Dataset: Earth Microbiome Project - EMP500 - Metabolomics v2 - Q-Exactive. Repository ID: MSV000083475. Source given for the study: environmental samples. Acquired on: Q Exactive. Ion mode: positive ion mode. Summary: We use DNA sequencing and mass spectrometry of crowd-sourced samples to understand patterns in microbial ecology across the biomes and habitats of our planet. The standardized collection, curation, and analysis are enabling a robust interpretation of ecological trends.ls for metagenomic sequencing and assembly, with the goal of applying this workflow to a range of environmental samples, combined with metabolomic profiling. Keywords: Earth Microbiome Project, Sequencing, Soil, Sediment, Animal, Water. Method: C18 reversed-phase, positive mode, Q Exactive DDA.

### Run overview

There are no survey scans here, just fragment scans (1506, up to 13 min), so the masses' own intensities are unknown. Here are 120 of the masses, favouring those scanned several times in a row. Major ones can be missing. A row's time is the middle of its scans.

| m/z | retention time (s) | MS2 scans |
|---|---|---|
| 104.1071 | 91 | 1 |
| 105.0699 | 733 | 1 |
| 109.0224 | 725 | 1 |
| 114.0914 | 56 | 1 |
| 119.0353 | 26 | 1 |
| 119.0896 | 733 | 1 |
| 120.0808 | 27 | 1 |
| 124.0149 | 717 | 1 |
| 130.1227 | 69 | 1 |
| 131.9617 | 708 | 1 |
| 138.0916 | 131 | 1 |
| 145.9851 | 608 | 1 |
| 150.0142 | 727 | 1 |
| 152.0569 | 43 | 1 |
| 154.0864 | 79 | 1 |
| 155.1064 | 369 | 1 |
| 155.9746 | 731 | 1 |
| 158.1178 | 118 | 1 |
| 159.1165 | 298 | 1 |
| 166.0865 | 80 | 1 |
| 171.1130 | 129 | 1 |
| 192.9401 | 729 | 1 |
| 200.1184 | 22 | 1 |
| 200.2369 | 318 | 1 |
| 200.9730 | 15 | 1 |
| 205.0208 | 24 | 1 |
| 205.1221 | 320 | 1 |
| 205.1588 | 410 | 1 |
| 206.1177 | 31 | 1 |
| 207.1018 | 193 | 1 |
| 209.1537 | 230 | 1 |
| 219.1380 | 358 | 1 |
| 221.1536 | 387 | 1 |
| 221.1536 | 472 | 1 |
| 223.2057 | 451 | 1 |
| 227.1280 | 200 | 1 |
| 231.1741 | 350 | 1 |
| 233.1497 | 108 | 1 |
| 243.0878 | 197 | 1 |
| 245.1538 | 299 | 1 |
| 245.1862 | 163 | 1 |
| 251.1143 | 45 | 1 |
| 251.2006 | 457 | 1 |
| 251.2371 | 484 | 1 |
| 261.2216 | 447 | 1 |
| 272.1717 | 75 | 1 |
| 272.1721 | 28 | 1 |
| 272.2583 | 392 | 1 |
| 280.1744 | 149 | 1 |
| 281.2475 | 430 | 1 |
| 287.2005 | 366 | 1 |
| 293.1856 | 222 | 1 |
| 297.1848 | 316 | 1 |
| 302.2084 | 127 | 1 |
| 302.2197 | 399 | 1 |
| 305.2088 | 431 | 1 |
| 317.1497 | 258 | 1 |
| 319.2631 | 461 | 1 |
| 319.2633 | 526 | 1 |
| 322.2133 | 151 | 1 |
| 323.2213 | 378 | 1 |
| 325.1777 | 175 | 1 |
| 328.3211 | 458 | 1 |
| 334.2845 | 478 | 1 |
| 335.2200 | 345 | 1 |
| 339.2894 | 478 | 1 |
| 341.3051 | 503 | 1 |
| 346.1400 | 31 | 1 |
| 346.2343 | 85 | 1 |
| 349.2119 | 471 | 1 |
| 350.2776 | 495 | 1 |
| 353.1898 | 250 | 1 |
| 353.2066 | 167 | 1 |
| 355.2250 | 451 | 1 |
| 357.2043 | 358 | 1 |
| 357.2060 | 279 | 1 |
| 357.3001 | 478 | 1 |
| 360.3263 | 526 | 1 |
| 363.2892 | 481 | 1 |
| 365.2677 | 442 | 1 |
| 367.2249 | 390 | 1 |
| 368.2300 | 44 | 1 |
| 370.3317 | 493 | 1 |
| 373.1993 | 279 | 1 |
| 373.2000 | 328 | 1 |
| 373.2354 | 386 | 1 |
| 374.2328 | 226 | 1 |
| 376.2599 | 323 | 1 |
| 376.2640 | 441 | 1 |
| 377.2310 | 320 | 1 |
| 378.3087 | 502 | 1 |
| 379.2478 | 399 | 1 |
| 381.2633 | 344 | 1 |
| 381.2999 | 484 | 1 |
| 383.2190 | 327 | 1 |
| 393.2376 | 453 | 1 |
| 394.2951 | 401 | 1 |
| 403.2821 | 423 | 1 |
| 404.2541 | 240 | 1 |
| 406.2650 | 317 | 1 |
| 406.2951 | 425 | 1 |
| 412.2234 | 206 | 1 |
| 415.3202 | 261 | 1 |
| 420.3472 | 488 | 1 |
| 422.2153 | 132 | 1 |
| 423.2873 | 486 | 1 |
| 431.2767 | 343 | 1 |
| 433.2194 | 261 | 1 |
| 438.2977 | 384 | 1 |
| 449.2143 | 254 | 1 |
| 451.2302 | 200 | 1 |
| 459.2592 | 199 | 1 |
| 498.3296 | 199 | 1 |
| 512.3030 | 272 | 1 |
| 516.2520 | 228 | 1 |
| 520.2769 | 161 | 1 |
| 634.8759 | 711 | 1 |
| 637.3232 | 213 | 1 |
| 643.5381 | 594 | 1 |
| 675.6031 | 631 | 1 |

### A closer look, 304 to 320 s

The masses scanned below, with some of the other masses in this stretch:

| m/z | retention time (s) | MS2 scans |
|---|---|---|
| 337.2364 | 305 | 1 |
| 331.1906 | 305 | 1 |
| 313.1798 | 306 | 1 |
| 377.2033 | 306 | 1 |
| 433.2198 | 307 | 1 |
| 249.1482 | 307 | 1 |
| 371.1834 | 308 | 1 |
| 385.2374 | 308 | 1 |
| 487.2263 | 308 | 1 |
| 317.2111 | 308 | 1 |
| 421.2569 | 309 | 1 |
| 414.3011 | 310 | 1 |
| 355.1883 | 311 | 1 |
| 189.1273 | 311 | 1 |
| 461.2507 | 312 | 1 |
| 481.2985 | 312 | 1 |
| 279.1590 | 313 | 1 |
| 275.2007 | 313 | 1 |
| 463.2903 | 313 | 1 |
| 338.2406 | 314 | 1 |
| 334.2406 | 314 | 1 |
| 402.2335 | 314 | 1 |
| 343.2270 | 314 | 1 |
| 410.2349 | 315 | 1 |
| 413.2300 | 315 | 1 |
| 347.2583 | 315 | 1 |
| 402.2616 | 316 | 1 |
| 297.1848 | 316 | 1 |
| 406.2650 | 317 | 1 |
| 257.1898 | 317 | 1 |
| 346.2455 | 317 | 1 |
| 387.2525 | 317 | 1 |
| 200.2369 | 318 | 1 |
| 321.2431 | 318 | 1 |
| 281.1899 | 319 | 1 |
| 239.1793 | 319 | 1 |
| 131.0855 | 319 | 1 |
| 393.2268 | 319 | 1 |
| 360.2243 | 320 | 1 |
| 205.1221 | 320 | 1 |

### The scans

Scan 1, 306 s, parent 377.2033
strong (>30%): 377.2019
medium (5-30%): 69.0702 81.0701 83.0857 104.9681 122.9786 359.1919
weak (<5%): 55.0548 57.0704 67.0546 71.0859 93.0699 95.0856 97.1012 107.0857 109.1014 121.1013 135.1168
Neutral losses: H2O to 359.1919. Small ions: 135.1168 C10H15+, 109.1014 C8H13+, 107.0857 C8H11+, 97.1012 C7H13+, 95.0856 C7H11+, 93.0699 C7H9+, 83.0857 C6H11+, 81.0701 C6H9+, 71.0859 C5H11+, 69.0702 C5H9+, 67.0546 C5H7+, 57.0704 C4H9+, 55.0548 C4H7+. Formula: undetermined. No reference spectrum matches.

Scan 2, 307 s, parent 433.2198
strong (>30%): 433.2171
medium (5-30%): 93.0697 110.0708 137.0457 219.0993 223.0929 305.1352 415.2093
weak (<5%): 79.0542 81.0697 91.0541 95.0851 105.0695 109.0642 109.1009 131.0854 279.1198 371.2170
Neutral losses: H2O to 415.2093. Candidate ion formulas, none certain: C20H29N6O5+ 0.64. The first would be C20H28N6O5 as [M+H]+. Under C20H29N6O5+: assigned ions: 415.2093 C20H27N6O4+, 305.1352 C13H17N6O3+, 279.1198 C11H15N6O3+, 223.0929 C8H11N6O2+, 219.0993 C9H11N6O+, 137.0457 C5H5N4O+, 131.0854 C10H11+, 110.0708 C5H8N3+, 109.1009 C8H13+, 109.0642 C7H9O+, 105.0695 C8H9+, 95.0851 C7H11+, 93.0697 C7H9+, 91.0541 C7H7+, 81.0697 C6H9+, 79.0542 C6H7+. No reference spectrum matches.

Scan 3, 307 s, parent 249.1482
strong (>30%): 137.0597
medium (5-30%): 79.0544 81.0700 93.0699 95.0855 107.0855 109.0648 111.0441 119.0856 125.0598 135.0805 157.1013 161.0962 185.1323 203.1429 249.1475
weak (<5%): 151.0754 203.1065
Likely formula C15H20O3 ([M+H]+, ion C15H21O3+). (p = 0.79).
Fragment ions: 249.1475 = precursor; 203.1429 = C14H19O+ (loss of CH2O2); 203.1065 = C13H15O2+ (loss of C2H6O); 185.1323 = C14H17+ (loss of CH2O2 + H2O); 161.0962 = C11H13O+ (loss of C4H8O2); 157.1013 = C12H13+ (loss of C3H8O3); 151.0754 = C9H11O2+ (loss of C6H10O); 137.0597 = C8H9O2+; 135.0805 = C9H11O+; 125.0598 = C7H9O2+; 119.0856 = C9H11+; 111.0441 = C6H7O2+; 109.0648 = C7H9O+; 107.0855 = C8H11+; 95.0855 = C7H11+; 93.0699 = C7H9+; 81.0700 = C6H9+; 79.0544 = C6H7+

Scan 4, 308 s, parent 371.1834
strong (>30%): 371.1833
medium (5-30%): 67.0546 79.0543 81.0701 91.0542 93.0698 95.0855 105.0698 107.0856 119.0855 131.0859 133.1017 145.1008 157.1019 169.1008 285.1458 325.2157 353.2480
Best ion formula, uncertain: C22H27O5+. A better scan would help confirm this. (p = 0.88).
Fragment ions: 371.1833 = precursor; 169.1008 = C13H13+; 157.1019 = C12H13+; 145.1008 = C11H13+; 131.0859 = C10H11+; 119.0855 = C9H11+; 107.0856 = C8H11+; 105.0698 = C8H9+; 95.0855 = C7H11+; 93.0698 = C7H9+; 91.0542 = C7H7+; 81.0701 = C6H9+; 79.0543 = C6H7+; 67.0546 = C5H7+

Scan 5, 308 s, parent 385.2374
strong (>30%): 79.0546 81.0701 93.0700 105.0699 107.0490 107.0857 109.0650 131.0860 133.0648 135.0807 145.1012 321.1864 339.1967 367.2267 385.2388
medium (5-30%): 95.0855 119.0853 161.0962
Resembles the [M+H]+ spectrum of Canrenoic acid (CC12CCC(=O)C=C1C=CC1C2CCC2(C)C1CCC2(O)CCC(=O)O, m/z 359.2217); the precursor differs by +C2H2. That gives C24H32O4 ([M+H]+). The formula is firmer than the structure.
Fragment ions: 385.2388 = precursor; 161.0962 = C11H13O+; 145.1012 = C11H13+; 135.0807 = C9H11O+; 133.0648 = C9H9O+; 131.0860 = C10H11+; 119.0853 = C9H11+; 109.0650 = C7H9O+; 107.0857 = C8H11+; 107.0490 = C7H7O+; 105.0699 = C8H9+; 95.0855 = C7H11+; 93.0700 = C7H9+; 81.0701 = C6H9+; 79.0546 = C6H7+

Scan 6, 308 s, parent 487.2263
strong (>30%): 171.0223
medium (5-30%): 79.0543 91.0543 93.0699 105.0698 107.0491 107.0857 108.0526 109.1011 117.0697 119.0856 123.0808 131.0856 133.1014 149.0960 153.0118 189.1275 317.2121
Candidate ion formulas, none certain: C26H35N2O5S+ 0.55; C34H31O3+ 0.33. Under C26H35N2O5S+: assigned product ions: 317.2121 C20H29O3+, 189.1275 C13H17O+, 153.0118 C6H5N2OS+, 149.0960 C10H13O+, 131.0856 C10H11+, 123.0808 C8H11O+, 119.0856 C9H11+, 117.0697 C9H9+, 109.1011 C8H13+, 107.0857 C8H11+, 107.0491 C7H7O+, 105.0698 C8H9+, 93.0699 C7H9+, 91.0543 C7H7+, 79.0543 C6H7+. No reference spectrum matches.

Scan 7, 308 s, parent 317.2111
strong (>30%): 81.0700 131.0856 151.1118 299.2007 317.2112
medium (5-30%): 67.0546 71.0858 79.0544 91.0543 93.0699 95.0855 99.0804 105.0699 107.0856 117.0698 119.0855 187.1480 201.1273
The ion is C20H29O3+. (p = 1.00).
Fragment ions: 317.2112 = precursor; 299.2007 = C20H27O2+ (loss of H2O); 201.1273 = C14H17O+; 187.1480 = C14H19+; 151.1118 = C10H15O+; 131.0856 = C10H11+; 119.0855 = C9H11+; 117.0698 = C9H9+; 107.0856 = C8H11+; 105.0699 = C8H9+; 99.0804 = C6H11O+; 95.0855 = C7H11+; 93.0699 = C7H9+; 91.0543 = C7H7+; 81.0700 = C6H9+; 79.0544 = C6H7+; 71.0858 = C5H11+; 67.0546 = C5H7+

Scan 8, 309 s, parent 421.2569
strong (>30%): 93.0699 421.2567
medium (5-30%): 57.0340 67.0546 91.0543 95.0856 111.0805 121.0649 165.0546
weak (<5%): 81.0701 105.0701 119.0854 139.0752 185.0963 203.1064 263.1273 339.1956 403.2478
Best ion formula, uncertain: C24H37O6+. A better scan would help confirm this. (p = 0.70).
Fragment ions: 421.2567 = precursor; 403.2478 = C24H35O5+ (loss of H2O); 339.1956 = C22H27O3+; 263.1273 = C15H19O4+; 203.1064 = C13H15O2+; 185.0963 = C13H13O+; 165.0546 = C9H9O3+; 139.0752 = C8H11O2+; 121.0649 = C8H9O+; 119.0854 = C9H11+; 111.0805 = C7H11O+; 105.0701 = C8H9+; 95.0856 = C7H11+; 93.0699 = C7H9+; 91.0543 = C7H7+; 81.0701 = C6H9+; 67.0546 = C5H7+; 57.0340 = C3H5O+

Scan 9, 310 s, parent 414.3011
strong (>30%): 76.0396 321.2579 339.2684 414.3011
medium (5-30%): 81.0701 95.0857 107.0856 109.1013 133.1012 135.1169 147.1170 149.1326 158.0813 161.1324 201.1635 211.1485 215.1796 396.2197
Neutral formula C26H43NO5 ([M+H-2H2O]+); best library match Glycoursodeoxycholic acid, SMILES CC(CCC(=O)NCC(=O)O)C1CCC2C3C(O)CC4CC(O)CCC4(C)C3CCC12C. Ambiguous: glycodeoxycholic acid (CC(CCC(=O)NCC(=O)O)C1CCC2C3CCC4CC(O)CCC4(C)C3CC(O)C12C) fits too.
Fragment ions: 414.3011 = precursor; 339.2684 = C24H35O+ (loss of C2H5NO2); 321.2579 = C24H33+ (loss of C2H7NO3); 215.1796 = C16H23+; 211.1485 = C16H19+; 201.1635 = C15H21+; 161.1324 = C12H17+; 158.0813 = C7H12NO3+; 149.1326 = C11H17+; 147.1170 = C11H15+; 135.1169 = C10H15+; 109.1013 = C8H13+; 107.0856 = C8H11+; 95.0857 = C7H11+; 81.0701 = C6H9+; 76.0396 = C2H6NO2+

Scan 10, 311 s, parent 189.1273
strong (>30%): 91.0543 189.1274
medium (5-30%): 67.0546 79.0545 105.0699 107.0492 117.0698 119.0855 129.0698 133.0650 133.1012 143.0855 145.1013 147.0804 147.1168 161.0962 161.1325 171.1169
The ion is C13H17O+. (p = 1.00).
Fragment ions: 189.1274 = precursor; 171.1169 = C13H15+ (loss of H2O); 161.1325 = C12H17+ (loss of CO); 161.0962 = C11H13O+ (loss of C2H4); 147.1168 = C11H15+ (loss of C2H2O); 147.0804 = C10H11O+ (loss of C3H6); 145.1013 = C11H13+ (loss of C2H4O); 143.0855 = C11H11+ (loss of C2H6O); 133.0650 = C9H9O+ (loss of C4H8); 129.0698 = C10H9+ (loss of C3H8O); 119.0855 = C9H11+ (loss of C4H6O); 117.0698 = C9H9+ (loss of C4H8O); 107.0492 = C7H7O+ (loss of C6H10); 105.0699 = C8H9+ (loss of C5H8O); 91.0543 = C7H7+ (loss of C6H10O); 79.0545 = C6H7+; 67.0546 = C5H7+

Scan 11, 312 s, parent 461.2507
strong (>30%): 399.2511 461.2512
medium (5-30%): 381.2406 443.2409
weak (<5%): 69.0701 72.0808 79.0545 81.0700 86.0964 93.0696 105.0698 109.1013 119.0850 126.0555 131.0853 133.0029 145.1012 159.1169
Best ion formula, uncertain: C24H38NaO7+. (p = 0.76).
Fragment ions: 461.2512 = precursor; 443.2409 = C24H36NaO6+ (loss of H2O); 399.2511 = C23H36NaO4+ (loss of CH2O3); 381.2406 = C23H34NaO3+ (loss of CH4O4); 159.1169 = C12H15+; 145.1012 = C11H13+; 131.0853 = C10H11+; 119.0850 = C9H11+; 93.0696 = C7H9+; 81.0700 = C6H9+; 79.0545 = C6H7+; 69.0701 = C5H9+

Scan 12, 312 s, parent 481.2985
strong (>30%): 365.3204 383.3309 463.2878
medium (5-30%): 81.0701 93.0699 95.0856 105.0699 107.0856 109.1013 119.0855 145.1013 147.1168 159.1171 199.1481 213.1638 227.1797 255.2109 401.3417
Likely formula C27H48O7S ([M+H-2H2O]+, ion C27H45O5S+). (p = 0.95).
Structure candidates for C27H48O7S [M+H-2H2O]+, most likely first: CC(CCCC(C)C1CCC2C3C(O)CC4CC(O)CCC4(C)C3CC(O)C12C)COS(=O)(=O)O (in silico): 0.10; other: 0.90
Fragment ions: 463.2878 = C27H43O4S+ (loss of H2O); 401.3417 = C27H45O2+ (loss of SO3); 383.3309 = C27H43O+ (loss of H2O4S); 255.2109 = C19H27+; 227.1797 = C17H23+; 213.1638 = C16H21+; 199.1481 = C15H19+; 159.1171 = C12H15+; 147.1168 = C11H15+; 145.1013 = C11H13+; 119.0855 = C9H11+; 109.1013 = C8H13+; 107.0856 = C8H11+; 105.0699 = C8H9+; 95.0856 = C7H11+; 93.0699 = C7H9+; 81.0701 = C6H9+

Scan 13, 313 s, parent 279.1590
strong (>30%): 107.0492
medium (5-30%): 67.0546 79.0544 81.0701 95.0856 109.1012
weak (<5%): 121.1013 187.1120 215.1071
Likely formula C16H22O4 ([M+H]+, ion C16H23O4+). (p = 0.91).
Fragment ions: 109.1012 = C8H13+; 107.0492 = C7H7O+; 95.0856 = C7H11+; 81.0701 = C6H9+; 79.0544 = C6H7+; 67.0546 = C5H7+

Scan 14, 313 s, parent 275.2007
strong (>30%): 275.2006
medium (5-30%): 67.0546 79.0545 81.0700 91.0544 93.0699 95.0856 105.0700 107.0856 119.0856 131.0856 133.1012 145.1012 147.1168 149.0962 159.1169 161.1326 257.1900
The ion is C18H27O2+. (p = 1.00).
Fragment ions: 275.2006 = precursor; 257.1900 = C18H25O+ (loss of H2O); 161.1326 = C12H17+; 159.1169 = C12H15+; 149.0962 = C10H13O+; 147.1168 = C11H15+; 145.1012 = C11H13+; 131.0856 = C10H11+; 119.0856 = C9H11+; 107.0856 = C8H11+; 105.0700 = C8H9+; 95.0856 = C7H11+; 93.0699 = C7H9+; 91.0544 = C7H7+; 81.0700 = C6H9+; 79.0545 = C6H7+; 67.0546 = C5H7+

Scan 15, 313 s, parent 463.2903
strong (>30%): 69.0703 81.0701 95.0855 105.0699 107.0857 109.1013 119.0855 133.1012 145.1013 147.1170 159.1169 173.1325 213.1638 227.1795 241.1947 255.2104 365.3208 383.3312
Likely formula C27H46O6S ([M+H-2H2O]+, ion C27H43O4S+). (p = 0.90). Likely class: Steroids and steroid derivatives.
Fragment ions: 383.3312 = C27H43O+ (loss of SO3); 365.3208 = C27H41+ (loss of H2O4S); 255.2104 = C19H27+; 241.1947 = C18H25+; 227.1795 = C17H23+; 213.1638 = C16H21+; 173.1325 = C13H17+; 159.1169 = C12H15+; 147.1170 = C11H15+; 145.1013 = C11H13+; 119.0855 = C9H11+; 109.1013 = C8H13+; 107.0857 = C8H11+; 105.0699 = C8H9+; 95.0855 = C7H11+; 81.0701 = C6H9+; 69.0703 = C5H9+

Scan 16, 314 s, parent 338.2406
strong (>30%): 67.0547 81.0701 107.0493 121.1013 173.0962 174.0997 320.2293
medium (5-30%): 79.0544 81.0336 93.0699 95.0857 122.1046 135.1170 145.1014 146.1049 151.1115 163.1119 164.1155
The ion is C20H33O4+. The selected precursor is its M+1 isotope peak. (p = 0.94)

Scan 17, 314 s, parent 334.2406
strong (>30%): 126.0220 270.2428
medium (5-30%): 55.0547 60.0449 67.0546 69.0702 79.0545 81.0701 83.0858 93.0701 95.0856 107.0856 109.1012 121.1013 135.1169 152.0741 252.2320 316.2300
Best ion formula, uncertain: C17H36NO3S+. (p = 0.73).
Fragment ions: 316.2300 = C17H34NO2S+ (loss of H2O); 270.2428 = C16H32NO2+ (loss of CH4OS); 252.2320 = C16H30NO+; 152.0741 = C5H14NO2S+; 135.1169 = C10H15+; 126.0220 = C2H8NO3S+; 109.1012 = C8H13+; 107.0856 = C8H11+; 95.0856 = C7H11+; 93.0701 = C7H9+; 83.0858 = C6H11+; 81.0701 = C6H9+; 79.0545 = C6H7+; 69.0702 = C5H9+; 67.0546 = C5H7+; 60.0449 = C2H6NO+; 55.0547 = C4H7+

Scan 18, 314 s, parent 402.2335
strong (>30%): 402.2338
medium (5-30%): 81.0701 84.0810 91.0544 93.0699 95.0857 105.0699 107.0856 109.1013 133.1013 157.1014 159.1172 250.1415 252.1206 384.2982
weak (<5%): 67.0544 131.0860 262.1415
Small ions: 159.1172 C12H15+, 157.1014 C12H13+, 131.0860 C10H11+, 109.1013 C8H13+, 107.0856 C8H11+, 105.0699 C8H9+, 95.0857 C7H11+, 93.0699 C7H9+, 91.0544 C7H7+, 84.0810 C5H10N+, 81.0701 C6H9+, 67.0544 C5H7+. Possible markers: 91.0544 (benzyl or tropylium), 84.0810 (lysine or pipecolate immonium). Formula: undetermined. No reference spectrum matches.

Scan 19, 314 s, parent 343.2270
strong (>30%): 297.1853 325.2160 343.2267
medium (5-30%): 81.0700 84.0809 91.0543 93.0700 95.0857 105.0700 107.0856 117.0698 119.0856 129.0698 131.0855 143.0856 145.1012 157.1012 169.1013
Neutral losses: H2O to 325.2160, C2H6O to 297.1853. Small ions: 169.1013 C13H13+, 157.1012 C12H13+, 145.1012 C11H13+, 143.0856 C11H11+, 131.0855 C10H11+, 129.0698 C10H9+, 119.0856 C9H11+, 117.0698 C9H9+, 107.0856 C8H11+, 105.0700 C8H9+, 95.0857 C7H11+, 93.0700 C7H9+, 91.0543 C7H7+, 84.0809 C5H10N+, 81.0700 C6H9+. Possible markers: 91.0543 (benzyl or tropylium), 84.0809 (lysine or pipecolate immonium). Formula: undetermined. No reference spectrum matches.

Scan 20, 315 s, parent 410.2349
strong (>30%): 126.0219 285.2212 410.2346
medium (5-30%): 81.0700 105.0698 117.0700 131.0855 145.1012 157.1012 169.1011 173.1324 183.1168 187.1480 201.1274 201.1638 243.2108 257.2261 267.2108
Lipid FA 20:5 amide of taurine (C22H35NO4S, [M+H]+), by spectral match.
Fragment ions: 410.2346 = precursor; 285.2212 = C20H29O+; 267.2108 = C20H27+; 243.2108 = C18H27+; 201.1638 = C15H21+; 201.1274 = C14H17O+; 187.1480 = C14H19+; 183.1168 = C14H15+; 173.1324 = C13H17+; 169.1011 = C13H13+; 157.1012 = C12H13+; 145.1012 = C11H13+; 131.0855 = C10H11+; 126.0219 = C2H8NO3S+; 117.0700 = C9H9+; 105.0698 = C8H9+; 81.0700 = C6H9+

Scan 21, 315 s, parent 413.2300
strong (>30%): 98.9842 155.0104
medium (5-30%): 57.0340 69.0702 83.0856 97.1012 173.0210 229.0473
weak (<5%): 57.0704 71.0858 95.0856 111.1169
A weak lead: LPG O-12:1, C18H37O8P, [M+H]+. (p = 0.82).
Fragment ions: 229.0473 = C6H14O7P+; 173.0210 = C3H10O6P+; 155.0104 = C3H8O5P+; 111.1169 = C8H15+; 98.9842 = H4O4P+; 97.1012 = C7H13+; 83.0856 = C6H11+; 69.0702 = C5H9+; 57.0340 = C3H5O+

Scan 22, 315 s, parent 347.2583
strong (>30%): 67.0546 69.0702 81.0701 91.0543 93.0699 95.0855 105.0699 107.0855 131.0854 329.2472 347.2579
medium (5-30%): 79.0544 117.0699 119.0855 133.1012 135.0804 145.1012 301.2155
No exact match. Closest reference: FA 20:4;O ([M+H-H2O]+ 303.2319), shifted by +44.0262 (+C2H4O). That gives C22H35O3+. The formula is firmer than the structure.
Fragment ions: 347.2579 = precursor; 329.2472 = C22H33O2+ (loss of H2O); 145.1012 = C11H13+; 135.0804 = C9H11O+; 131.0854 = C10H11+; 119.0855 = C9H11+; 117.0699 = C9H9+; 107.0855 = C8H11+; 105.0699 = C8H9+; 95.0855 = C7H11+; 93.0699 = C7H9+; 91.0543 = C7H7+; 81.0701 = C6H9+; 79.0544 = C6H7+; 69.0702 = C5H9+; 67.0546 = C5H7+

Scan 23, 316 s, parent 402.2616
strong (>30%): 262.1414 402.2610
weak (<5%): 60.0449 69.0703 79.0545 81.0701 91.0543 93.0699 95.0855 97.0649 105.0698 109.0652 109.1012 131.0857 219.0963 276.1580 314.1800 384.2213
Best ion formula, uncertain: C22H37NNaO4+. (p = 0.52).
Fragment ions: 402.2610 = precursor; 276.1580 = C14H23NNaO3+; 262.1414 = C13H21NNaO3+; 131.0857 = C10H11+; 109.1012 = C8H13+; 109.0652 = C7H9O+; 105.0698 = C8H9+; 97.0649 = C6H9O+; 95.0855 = C7H11+; 93.0699 = C7H9+; 91.0543 = C7H7+; 81.0701 = C6H9+; 79.0545 = C6H7+; 69.0703 = C5H9+; 60.0449 = C2H6NO+

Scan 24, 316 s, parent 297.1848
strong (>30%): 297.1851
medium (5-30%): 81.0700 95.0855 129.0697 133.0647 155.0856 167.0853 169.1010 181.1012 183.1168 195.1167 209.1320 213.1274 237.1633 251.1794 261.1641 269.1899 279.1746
The ion is C20H25O2+. (p = 1.00).
Fragment ions: 297.1851 = precursor; 279.1746 = C20H23O+ (loss of H2O); 269.1899 = C19H25O+ (loss of CO); 261.1641 = C20H21+ (loss of 2 H2O); 251.1794 = C19H23+ (loss of CH2O2); 237.1633 = C18H21+ (loss of C2H4O2); 213.1274 = C15H17O+ (loss of C5H8O); 209.1320 = C16H17+ (loss of C4H8O2); 195.1167 = C15H15+; 183.1168 = C14H15+; 181.1012 = C14H13+; 169.1010 = C13H13+; 167.0853 = C13H11+; 155.0856 = C12H11+; 133.0647 = C9H9O+; 129.0697 = C10H9+; 95.0855 = C7H11+; 81.0700 = C6H9+

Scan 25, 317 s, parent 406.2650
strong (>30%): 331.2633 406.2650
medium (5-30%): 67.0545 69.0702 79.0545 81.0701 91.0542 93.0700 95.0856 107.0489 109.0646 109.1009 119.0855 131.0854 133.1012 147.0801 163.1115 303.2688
Small ions: 163.1115 C11H15O+, 131.0854 C10H11+, 119.0855 C9H11+, 109.1009 C8H13+, 109.0646 C7H9O+, 107.0489 C7H7O+, 95.0856 C7H11+, 93.0700 C7H9+, 91.0542 C7H7+, 81.0701 C6H9+, 79.0545 C6H7+, 69.0702 C5H9+, 67.0545 C5H7+. Possible markers: 91.0542 (benzyl or tropylium). Formula: undetermined. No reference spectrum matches.

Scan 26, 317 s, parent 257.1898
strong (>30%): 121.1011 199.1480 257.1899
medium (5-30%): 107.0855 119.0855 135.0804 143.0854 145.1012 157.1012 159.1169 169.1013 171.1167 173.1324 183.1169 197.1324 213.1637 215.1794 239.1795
The ion is C18H25O+. (p = 1.00). Likely class: Prenol lipids.
Fragment ions: 257.1899 = precursor; 239.1795 = C18H23+ (loss of H2O); 215.1794 = C16H23+ (loss of C2H2O); 213.1637 = C16H21+ (loss of C2H4O); 199.1480 = C15H19+ (loss of C3H6O); 197.1324 = C15H17+ (loss of C3H8O); 183.1169 = C14H15+ (loss of C4H10O); 173.1324 = C13H17+ (loss of C5H8O); 171.1167 = C13H15+ (loss of C5H10O); 169.1013 = C13H13+ (loss of C5H12O); 159.1169 = C12H15+ (loss of C6H10O); 157.1012 = C12H13+; 145.1012 = C11H13+; 143.0854 = C11H11+; 135.0804 = C9H11O+; 119.0855 = C9H11+; 107.0855 = C8H11+

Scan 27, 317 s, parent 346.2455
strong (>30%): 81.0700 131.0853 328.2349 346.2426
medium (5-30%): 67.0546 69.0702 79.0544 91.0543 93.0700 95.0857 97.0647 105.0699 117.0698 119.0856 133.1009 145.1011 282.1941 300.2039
Best ion formula, uncertain: C22H33O3+. The selected precursor is its M+1 isotope peak. (p = 0.65)

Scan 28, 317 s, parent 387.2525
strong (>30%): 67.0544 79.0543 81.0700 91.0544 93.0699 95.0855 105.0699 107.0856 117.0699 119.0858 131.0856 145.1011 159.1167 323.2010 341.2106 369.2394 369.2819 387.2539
Best ion formula, uncertain: C24H35O4+. (p = 0.70).
Fragment ions: 387.2539 = precursor; 341.2106 = C22H29O3+ (loss of C2H6O); 323.2010 = C22H27O2+; 159.1167 = C12H15+; 145.1011 = C11H13+; 131.0856 = C10H11+; 119.0858 = C9H11+; 117.0699 = C9H9+; 107.0856 = C8H11+; 105.0699 = C8H9+; 95.0855 = C7H11+; 93.0699 = C7H9+; 91.0544 = C7H7+; 81.0700 = C6H9+; 79.0543 = C6H7+; 67.0544 = C5H7+

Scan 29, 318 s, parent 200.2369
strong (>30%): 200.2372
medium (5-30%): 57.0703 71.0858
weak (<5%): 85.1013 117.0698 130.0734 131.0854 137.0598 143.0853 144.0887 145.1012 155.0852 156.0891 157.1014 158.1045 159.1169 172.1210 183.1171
The ion is C13H30N+. (p = 0.98).
Fragment ions: 200.2372 = precursor; 85.1013 = C6H13+; 71.0858 = C5H11+; 57.0703 = C4H9+

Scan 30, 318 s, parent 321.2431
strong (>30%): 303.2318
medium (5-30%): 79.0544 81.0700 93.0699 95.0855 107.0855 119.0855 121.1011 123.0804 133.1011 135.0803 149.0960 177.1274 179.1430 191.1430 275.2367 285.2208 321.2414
Tentatively 12,15-Epoxy-13,14-dimethyloctadeca-12,14,16-trienoic acid, CC=Cc1oc(CCCCCCCCCCC(=O)O)c(C)c1C or a related isomer (C20H32O3, [M+H]+). (p = 0.56).
Fragment ions: 321.2414 = precursor; 303.2318 = C20H31O2+ (loss of H2O); 285.2208 = C20H29O+ (loss of 2 H2O); 275.2367 = C19H31O+ (loss of CH2O2); 191.1430 = C13H19O+; 179.1430 = C12H19O+; 177.1274 = C12H17O+; 149.0960 = C10H13O+; 135.0803 = C9H11O+; 123.0804 = C8H11O+; 119.0855 = C9H11+; 107.0855 = C8H11+; 95.0855 = C7H11+; 93.0699 = C7H9+; 81.0700 = C6H9+; 79.0544 = C6H7+

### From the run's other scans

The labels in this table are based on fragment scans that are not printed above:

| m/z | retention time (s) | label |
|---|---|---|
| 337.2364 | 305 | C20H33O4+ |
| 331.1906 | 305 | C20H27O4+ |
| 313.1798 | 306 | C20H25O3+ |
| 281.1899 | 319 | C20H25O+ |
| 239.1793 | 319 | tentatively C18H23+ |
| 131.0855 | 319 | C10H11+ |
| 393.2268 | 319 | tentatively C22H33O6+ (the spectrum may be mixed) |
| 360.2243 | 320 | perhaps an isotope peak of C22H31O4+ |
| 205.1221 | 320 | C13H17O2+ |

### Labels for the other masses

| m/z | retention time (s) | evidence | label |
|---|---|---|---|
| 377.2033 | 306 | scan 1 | unassigned |
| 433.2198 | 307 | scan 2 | unassigned |
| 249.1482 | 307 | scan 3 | probably C15H20O3 [M+H]+ |
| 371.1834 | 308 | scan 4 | tentatively C22H27O5+ |
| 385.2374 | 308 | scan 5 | probably C24H32O4 [M+H]+ |
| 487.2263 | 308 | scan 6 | unassigned |
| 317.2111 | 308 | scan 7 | C20H29O3+ |
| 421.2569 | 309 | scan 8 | tentatively C24H37O6+ |
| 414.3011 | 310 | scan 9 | putatively Glycoursodeoxycholic acid or an isomer, C26H43NO5 [M+H-2H2O]+ |
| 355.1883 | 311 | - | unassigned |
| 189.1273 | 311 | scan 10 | C13H17O+ |
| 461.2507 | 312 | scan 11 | tentatively C24H38NaO7+ |
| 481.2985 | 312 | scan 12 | probably C27H48O7S [M+H-2H2O]+ |
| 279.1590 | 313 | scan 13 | probably C16H22O4 [M+H]+ |
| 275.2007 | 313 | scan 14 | C18H27O2+ |
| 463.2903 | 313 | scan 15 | probably C27H46O6S [M+H-2H2O]+ |
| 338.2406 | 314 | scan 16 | perhaps an isotope peak of C20H33O4+ |
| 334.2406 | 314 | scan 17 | tentatively C17H36NO3S+ |
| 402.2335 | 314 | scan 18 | unassigned |
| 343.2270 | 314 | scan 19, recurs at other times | unassigned (perhaps background, or a peak's tail) |
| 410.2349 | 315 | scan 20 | putatively FA 20:5 amide of taurine, C22H35NO4S [M+H]+ |
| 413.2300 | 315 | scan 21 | tentatively LPG O-12:1, C18H37O8P [M+H]+ |
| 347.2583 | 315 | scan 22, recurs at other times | C22H35O3+ (perhaps background, or a peak's tail) |
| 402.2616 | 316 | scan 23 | tentatively C22H37NNaO4+ |
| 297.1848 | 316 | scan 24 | C20H25O2+ |
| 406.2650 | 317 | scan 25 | unassigned |
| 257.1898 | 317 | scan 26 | C18H25O+ |
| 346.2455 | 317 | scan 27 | perhaps an isotope peak of C22H33O3+ |
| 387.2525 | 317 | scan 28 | tentatively C24H35O4+ |
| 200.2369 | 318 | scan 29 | C13H30N+ |
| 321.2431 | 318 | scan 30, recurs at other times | tentatively 12,15-Epoxy-13,14-dimethyloctadeca-12,14,16-trienoic acid or an isomer, C20H32O3 [M+H]+ (perhaps background, or a peak's tail) |